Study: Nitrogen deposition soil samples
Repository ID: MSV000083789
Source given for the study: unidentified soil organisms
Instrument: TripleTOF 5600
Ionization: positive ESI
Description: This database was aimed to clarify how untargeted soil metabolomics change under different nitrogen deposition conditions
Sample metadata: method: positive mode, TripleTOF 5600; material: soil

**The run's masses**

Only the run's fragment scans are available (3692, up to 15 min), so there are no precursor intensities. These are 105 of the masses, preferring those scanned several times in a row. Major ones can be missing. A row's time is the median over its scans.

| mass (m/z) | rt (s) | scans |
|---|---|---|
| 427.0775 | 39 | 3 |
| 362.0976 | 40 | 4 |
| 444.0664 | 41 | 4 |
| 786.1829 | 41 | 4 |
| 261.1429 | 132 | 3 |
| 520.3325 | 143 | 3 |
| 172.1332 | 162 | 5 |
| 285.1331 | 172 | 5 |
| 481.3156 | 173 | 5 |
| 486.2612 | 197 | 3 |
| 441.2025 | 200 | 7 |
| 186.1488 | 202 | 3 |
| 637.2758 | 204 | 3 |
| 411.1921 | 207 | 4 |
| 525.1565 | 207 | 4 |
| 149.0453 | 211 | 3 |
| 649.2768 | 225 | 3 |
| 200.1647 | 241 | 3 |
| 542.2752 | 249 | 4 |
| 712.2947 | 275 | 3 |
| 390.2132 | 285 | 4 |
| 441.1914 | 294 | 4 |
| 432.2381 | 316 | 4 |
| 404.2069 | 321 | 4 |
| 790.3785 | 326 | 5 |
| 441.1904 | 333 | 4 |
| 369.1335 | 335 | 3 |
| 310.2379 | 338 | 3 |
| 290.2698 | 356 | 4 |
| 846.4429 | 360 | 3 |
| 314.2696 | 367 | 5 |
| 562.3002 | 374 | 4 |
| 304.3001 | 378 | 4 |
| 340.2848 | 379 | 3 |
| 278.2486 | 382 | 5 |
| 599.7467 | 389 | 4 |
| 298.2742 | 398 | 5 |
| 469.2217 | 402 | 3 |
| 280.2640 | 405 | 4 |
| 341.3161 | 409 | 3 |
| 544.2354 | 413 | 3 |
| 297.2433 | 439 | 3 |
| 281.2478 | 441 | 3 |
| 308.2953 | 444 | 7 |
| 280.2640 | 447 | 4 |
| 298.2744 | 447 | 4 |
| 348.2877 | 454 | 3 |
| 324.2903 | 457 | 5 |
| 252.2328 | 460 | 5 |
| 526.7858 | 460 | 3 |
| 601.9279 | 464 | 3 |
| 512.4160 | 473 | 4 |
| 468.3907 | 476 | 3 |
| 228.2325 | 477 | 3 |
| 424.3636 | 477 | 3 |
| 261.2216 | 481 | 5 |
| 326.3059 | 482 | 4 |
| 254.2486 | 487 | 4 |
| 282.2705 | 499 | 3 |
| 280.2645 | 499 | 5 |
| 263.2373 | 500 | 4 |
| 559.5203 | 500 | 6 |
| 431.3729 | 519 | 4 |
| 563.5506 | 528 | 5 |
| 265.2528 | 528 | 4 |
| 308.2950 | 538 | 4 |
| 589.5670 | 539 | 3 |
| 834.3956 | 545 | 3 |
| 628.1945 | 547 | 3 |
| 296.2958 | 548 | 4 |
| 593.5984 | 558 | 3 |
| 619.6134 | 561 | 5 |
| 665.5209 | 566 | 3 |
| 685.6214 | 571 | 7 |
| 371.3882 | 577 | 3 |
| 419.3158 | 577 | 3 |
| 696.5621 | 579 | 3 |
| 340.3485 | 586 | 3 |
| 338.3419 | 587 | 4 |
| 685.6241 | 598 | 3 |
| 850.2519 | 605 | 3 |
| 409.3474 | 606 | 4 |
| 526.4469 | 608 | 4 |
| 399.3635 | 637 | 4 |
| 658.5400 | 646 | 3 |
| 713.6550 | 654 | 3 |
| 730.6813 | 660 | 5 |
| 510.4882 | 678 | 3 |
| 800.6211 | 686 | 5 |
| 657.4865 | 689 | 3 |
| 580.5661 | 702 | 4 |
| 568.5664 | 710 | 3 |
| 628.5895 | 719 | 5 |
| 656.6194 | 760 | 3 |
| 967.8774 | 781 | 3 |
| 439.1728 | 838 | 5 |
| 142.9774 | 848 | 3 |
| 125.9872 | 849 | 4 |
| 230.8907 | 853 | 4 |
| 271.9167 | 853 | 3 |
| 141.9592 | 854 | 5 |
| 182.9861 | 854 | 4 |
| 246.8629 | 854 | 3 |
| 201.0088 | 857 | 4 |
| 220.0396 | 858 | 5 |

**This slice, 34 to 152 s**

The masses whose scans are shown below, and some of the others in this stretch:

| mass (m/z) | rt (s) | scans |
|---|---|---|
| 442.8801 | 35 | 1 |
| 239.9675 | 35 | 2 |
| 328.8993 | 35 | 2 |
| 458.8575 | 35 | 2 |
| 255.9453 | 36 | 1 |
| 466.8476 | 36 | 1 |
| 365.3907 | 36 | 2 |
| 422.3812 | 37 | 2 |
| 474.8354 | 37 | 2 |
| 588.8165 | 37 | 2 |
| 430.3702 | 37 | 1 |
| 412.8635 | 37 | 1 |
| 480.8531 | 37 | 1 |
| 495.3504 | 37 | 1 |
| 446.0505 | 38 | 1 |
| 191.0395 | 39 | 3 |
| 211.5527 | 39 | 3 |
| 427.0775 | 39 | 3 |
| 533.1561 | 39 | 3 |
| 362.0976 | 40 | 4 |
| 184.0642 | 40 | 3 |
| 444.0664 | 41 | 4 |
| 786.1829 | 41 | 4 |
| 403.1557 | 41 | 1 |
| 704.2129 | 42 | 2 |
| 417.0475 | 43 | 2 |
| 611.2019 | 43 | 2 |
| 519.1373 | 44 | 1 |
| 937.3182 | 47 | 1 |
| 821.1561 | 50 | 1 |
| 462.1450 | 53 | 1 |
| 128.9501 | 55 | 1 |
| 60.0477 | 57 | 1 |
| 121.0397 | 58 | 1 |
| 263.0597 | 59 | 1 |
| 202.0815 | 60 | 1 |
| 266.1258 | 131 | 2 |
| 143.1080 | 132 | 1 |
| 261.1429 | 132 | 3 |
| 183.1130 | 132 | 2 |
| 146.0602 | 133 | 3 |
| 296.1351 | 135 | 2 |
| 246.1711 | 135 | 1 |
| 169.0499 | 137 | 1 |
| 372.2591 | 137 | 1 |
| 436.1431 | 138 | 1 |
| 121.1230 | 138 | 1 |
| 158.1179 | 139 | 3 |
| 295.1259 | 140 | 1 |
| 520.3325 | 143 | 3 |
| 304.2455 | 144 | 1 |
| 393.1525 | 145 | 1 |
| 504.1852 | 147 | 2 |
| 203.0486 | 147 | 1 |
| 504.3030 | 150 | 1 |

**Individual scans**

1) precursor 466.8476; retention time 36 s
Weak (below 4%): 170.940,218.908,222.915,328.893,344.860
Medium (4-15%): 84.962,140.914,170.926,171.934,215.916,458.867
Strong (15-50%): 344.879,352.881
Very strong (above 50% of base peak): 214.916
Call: Likely inorganic or metal-containing ion. Confidence 0.80.

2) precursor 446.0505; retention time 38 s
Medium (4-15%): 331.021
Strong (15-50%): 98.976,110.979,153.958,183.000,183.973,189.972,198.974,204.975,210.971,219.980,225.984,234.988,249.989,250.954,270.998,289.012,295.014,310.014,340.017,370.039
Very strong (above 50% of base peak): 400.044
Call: Precursor loses CH2O2 to 400.044. Tentative formulas, best first: C15H16N3O11S+ 0.43; C21H18Cl2N3O2S+ 0.20; C19H16N3O6S2+ 0.09. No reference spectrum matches.

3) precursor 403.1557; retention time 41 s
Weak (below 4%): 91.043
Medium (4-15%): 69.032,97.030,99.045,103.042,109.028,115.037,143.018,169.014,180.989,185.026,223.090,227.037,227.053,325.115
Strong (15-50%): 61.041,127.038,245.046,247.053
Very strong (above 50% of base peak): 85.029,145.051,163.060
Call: Fragments with one fitting formula: 99.045 C5H7O2+, 85.029 C4H5O2+. Formula: undetermined. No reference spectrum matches.

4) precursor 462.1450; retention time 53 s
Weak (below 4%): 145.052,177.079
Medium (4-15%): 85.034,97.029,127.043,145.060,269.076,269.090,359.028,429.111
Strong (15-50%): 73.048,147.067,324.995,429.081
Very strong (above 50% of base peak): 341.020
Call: Likely siloxane background ion. Confidence 0.95.

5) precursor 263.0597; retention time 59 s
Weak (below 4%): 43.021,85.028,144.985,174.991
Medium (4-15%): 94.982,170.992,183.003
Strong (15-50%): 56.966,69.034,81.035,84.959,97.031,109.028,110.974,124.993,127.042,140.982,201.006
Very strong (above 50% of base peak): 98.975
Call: Tentative formulas, best first: C10H13ClFN2O3+ 0.11. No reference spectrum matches.

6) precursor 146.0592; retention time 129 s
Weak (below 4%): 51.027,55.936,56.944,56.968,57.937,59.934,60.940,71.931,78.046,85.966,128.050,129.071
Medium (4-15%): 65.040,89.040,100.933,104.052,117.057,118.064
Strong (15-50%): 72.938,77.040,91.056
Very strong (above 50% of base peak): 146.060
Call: Ion formula C9H8NO+; adduct and structure open. A better scan would help confirm this.

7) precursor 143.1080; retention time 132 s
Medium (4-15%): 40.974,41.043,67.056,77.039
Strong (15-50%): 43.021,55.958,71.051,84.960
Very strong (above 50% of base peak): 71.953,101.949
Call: Fragments with one fitting formula: 67.056 C5H7+. Formula: undetermined. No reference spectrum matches.

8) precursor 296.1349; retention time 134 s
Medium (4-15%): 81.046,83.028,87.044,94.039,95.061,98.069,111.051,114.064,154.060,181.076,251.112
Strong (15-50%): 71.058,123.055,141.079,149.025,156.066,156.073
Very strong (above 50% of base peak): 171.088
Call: C12H18N5O4+; most likely C12H17N5O4 as [M+H]+. No structure assigned. Confidence 0.83.
Peak formulas, by exact mass: 251.112 C11H15N4O3+ (CH3NO lost) | 171.088 C6H11N4O2+ | 156.066 C7H10NO3+ | 123.055 C6H7N2O+ | 95.061 C5H7N2+ | 87.044 C4H7O2+ | 81.046 C4H5N2+

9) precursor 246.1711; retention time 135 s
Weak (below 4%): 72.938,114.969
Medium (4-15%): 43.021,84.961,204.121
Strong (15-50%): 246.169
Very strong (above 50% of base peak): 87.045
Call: Fragments with one fitting formula: 87.045 C4H7O2+. Tentative formulas, best first: C12H24NO4+ 0.42. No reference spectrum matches.

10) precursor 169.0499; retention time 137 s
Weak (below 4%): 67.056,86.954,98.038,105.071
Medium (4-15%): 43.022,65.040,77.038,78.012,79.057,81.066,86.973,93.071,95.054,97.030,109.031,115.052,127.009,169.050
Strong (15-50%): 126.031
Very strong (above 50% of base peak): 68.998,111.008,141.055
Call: [M+H]+ of C8H8O4; best candidate, uncertain: 2,6-Dimethoxyquinone, COC1=CC(=O)C=C(OC)C1=O. Confidence 0.57. Class: Organooxygen compounds.
Peak formulas, by exact mass: 169.050 precursor | 141.055 C7H9O3+ (CO lost) | 111.008 C5H3O3+ (C3H6O lost) | 97.030 C5H5O2+ (C3H4O2 lost) | 77.038 C6H5+ (C2H4O4 lost) | 68.998 C3HO2+ | 65.040 C5H5+
Ranked candidates for C8H8O4 [M+H]+: 2,6-Dimethoxyquinone, COC1=CC(=O)C=C(OC)C1=O 0.57 | 2,5-Dimethoxy-1,4-benzoquinone, COC1=CC(=O)C(OC)=CC1=O 0.14 | 4,5-dimethoxycyclohexa-3,5-diene-1,2-dione, COC1=CC(=O)C(=O)C=C1OC 0.05 | 3,5-dimethoxycyclohexa-3,5-diene-1,2-dione, COC1=CC(=O)C(=O)C(OC)=C1 0.04 | not listed 0.20

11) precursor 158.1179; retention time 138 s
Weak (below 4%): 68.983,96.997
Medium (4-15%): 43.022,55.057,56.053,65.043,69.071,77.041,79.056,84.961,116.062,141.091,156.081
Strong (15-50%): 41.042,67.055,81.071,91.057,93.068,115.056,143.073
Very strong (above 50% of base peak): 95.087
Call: Ion formula C8H16NO2+; adduct and structure open. A better scan would help confirm this. Confidence 0.97.
Peak formulas, by exact mass: 141.091 C8H13O2+ (NH3 lost) | 95.087 C7H11+ (CH5NO2 lost) | 81.071 C6H9+ (C2H7NO2 lost) | 79.056 C6H7+ | 69.071 C5H9+ (C3H7NO2 lost) | 67.055 C5H7+ (C3H9NO2 lost)

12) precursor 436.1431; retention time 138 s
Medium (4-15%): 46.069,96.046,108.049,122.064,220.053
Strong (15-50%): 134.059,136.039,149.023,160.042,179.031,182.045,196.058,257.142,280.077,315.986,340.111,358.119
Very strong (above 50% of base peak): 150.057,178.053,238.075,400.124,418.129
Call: Ion formula C17H26NO12+; adduct and structure open. A better scan would help confirm this.

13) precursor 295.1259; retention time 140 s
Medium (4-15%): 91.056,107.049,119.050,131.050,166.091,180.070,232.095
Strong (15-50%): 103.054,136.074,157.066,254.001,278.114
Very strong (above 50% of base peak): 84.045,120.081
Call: Fragments with one fitting formula: 120.081 C8H10N+, 84.045 C4H6NO+. Commonly read as 120.081 (phenylalanine immonium), 84.045 (glutamate or glutamine fragment), though other structures fit. Formula: undetermined. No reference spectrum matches.

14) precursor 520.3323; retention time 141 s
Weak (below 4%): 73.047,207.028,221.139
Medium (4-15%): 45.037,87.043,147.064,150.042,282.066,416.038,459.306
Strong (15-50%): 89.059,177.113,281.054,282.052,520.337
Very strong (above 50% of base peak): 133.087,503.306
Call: [M+NH4]+ of C22H46O12; best candidate, uncertain: undecaethylene glycol, OCCOCCOCCOCCOCCOCCOCCOCCOCCOCCOCCO. Confidence 0.64. Class: Organooxygen compounds.
Peak formulas, by exact mass: 520.337 precursor | 503.306 C22H47O12+ (NH3 lost) | 177.113 C8H17O4+ | 133.087 C6H13O3+ | 89.059 C4H9O2+ | 87.043 C4H7O2+
Ranked candidates for C22H46O12 [M+NH4]+: undecaethylene glycol, OCCOCCOCCOCCOCCOCCOCCOCCOCCOCCOCCO 0.64 | not listed 0.36

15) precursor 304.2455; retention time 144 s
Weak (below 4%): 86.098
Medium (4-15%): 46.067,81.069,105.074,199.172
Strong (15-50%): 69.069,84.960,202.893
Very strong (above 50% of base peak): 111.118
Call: Fragments with one fitting formula: 111.118 C8H15+, 69.069 C5H9+, 46.067 C2H8N+. Formula: undetermined. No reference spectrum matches.

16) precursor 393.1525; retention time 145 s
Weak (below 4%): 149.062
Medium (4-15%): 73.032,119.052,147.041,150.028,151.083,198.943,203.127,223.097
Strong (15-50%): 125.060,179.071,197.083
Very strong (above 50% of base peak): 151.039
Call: Ion formula C20H25O8+; adduct and structure open. Confidence 0.98.
Peak formulas, by exact mass: 223.097 C12H15O4+ | 203.127 C10H19O4+ | 197.083 C10H13O4+ | 179.071 C10H11O3+ | 151.039 C8H7O3+ | 125.060 C7H9O2+

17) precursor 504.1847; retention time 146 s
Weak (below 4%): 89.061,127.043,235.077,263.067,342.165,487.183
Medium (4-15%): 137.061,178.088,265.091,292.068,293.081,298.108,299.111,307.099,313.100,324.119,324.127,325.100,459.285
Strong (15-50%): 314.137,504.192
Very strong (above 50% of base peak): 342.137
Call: Tentative formulas, best first: C25H30NO10+ 0.15. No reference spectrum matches.

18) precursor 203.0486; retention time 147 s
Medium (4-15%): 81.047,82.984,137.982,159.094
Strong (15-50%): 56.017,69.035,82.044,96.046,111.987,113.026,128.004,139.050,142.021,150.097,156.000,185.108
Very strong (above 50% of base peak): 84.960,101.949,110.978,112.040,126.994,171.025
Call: Precursor loses C3H9NO2 to 111.987. Fragments with one fitting formula: 112.040 C5H6NO2+, 96.046 C5H6NO+, 81.047 C4H5N2+, 69.035 C4H5O+. Formula: undetermined. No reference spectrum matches.

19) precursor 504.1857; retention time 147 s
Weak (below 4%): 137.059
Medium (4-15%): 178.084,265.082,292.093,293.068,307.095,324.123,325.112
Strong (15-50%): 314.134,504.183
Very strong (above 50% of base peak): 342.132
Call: Precursor loses C6H10O5 to 342.132, C6H12O6 to 324.123. Tentative formulas, best first: C23H31NNaO10+ 0.22. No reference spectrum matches.

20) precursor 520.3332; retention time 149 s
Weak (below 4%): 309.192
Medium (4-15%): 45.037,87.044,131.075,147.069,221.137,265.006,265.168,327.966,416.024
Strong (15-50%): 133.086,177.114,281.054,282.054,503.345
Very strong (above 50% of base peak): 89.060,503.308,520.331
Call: [M+NH4]+ of C22H46O12; best candidate, uncertain: undecaethylene glycol, OCCOCCOCCOCCOCCOCCOCCOCCOCCOCCOCCO. Confidence 0.64. Class: Organooxygen compounds.
Peak formulas, by exact mass: 520.331 precursor | 503.308 C22H47O12+ (NH3 lost) | 221.137 C10H21O5+ | 177.114 C8H17O4+ | 133.086 C6H13O3+ | 89.060 C4H9O2+ | 87.044 C4H7O2+
Ranked candidates for C22H46O12 [M+NH4]+: undecaethylene glycol, OCCOCCOCCOCCOCCOCCOCCOCCOCCOCCOCCO 0.64 | not listed 0.36

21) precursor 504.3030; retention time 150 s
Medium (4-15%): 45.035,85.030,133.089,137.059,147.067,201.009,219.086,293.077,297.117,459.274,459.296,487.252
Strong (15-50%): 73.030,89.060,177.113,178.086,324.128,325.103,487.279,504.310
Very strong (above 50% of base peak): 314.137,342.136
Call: Precursor loses NH3 to 487.279. Fragments with one fitting formula: 89.060 C4H9O2+, 73.030 C3H5O2+, 45.035 C2H5O+. Commonly read as 89.060 (polyethylene glycol unit), though other structures fit. Formula: undetermined. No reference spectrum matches.

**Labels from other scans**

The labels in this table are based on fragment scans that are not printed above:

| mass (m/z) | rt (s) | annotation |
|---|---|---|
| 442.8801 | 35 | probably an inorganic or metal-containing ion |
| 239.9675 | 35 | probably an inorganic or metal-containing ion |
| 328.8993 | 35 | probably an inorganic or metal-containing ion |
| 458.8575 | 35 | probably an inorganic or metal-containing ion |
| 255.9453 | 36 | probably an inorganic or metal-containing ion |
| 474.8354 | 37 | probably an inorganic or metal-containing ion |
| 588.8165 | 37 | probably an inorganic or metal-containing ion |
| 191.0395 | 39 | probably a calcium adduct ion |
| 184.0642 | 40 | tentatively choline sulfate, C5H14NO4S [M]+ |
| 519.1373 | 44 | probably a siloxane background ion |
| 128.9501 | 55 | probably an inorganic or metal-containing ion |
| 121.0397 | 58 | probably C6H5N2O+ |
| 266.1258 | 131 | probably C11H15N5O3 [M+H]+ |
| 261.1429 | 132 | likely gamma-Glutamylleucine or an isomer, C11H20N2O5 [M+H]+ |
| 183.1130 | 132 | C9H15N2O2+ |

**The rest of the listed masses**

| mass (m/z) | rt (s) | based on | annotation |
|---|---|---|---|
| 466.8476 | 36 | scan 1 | probably an inorganic or metal-containing ion |
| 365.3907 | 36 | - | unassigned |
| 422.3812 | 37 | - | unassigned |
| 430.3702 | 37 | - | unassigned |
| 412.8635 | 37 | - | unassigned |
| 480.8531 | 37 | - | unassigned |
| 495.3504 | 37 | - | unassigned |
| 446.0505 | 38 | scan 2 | unassigned |
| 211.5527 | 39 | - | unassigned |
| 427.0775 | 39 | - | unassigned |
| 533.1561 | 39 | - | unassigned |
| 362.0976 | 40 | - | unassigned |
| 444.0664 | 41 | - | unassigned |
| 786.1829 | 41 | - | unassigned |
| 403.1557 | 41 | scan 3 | unassigned |
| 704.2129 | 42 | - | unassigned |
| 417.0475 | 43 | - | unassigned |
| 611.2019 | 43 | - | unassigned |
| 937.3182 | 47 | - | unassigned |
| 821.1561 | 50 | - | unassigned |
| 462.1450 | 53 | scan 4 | probably a siloxane background ion |
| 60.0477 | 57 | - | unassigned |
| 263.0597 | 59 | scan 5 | unassigned |
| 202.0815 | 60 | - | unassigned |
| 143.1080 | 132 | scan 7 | unassigned |
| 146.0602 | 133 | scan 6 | probably C9H8NO+ |
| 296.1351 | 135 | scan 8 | probably C12H17N5O4 [M+H]+ |
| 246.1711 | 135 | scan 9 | unassigned |
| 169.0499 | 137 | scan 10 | tentatively 2,6-Dimethoxyquinone, C8H8O4 [M+H]+ |
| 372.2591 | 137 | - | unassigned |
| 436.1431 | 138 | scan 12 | probably C17H26NO12+ |
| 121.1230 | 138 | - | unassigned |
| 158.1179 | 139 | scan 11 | probably C8H16NO2+ |
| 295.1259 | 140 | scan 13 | unassigned |
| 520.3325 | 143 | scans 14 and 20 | tentatively undecaethylene glycol, C22H46O12 [M+NH4]+, usually a lab contaminant |
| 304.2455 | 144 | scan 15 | unassigned |
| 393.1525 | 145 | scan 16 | C20H25O8+ |
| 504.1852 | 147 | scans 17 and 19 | unassigned |
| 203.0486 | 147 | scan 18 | unassigned |
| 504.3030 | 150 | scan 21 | unassigned |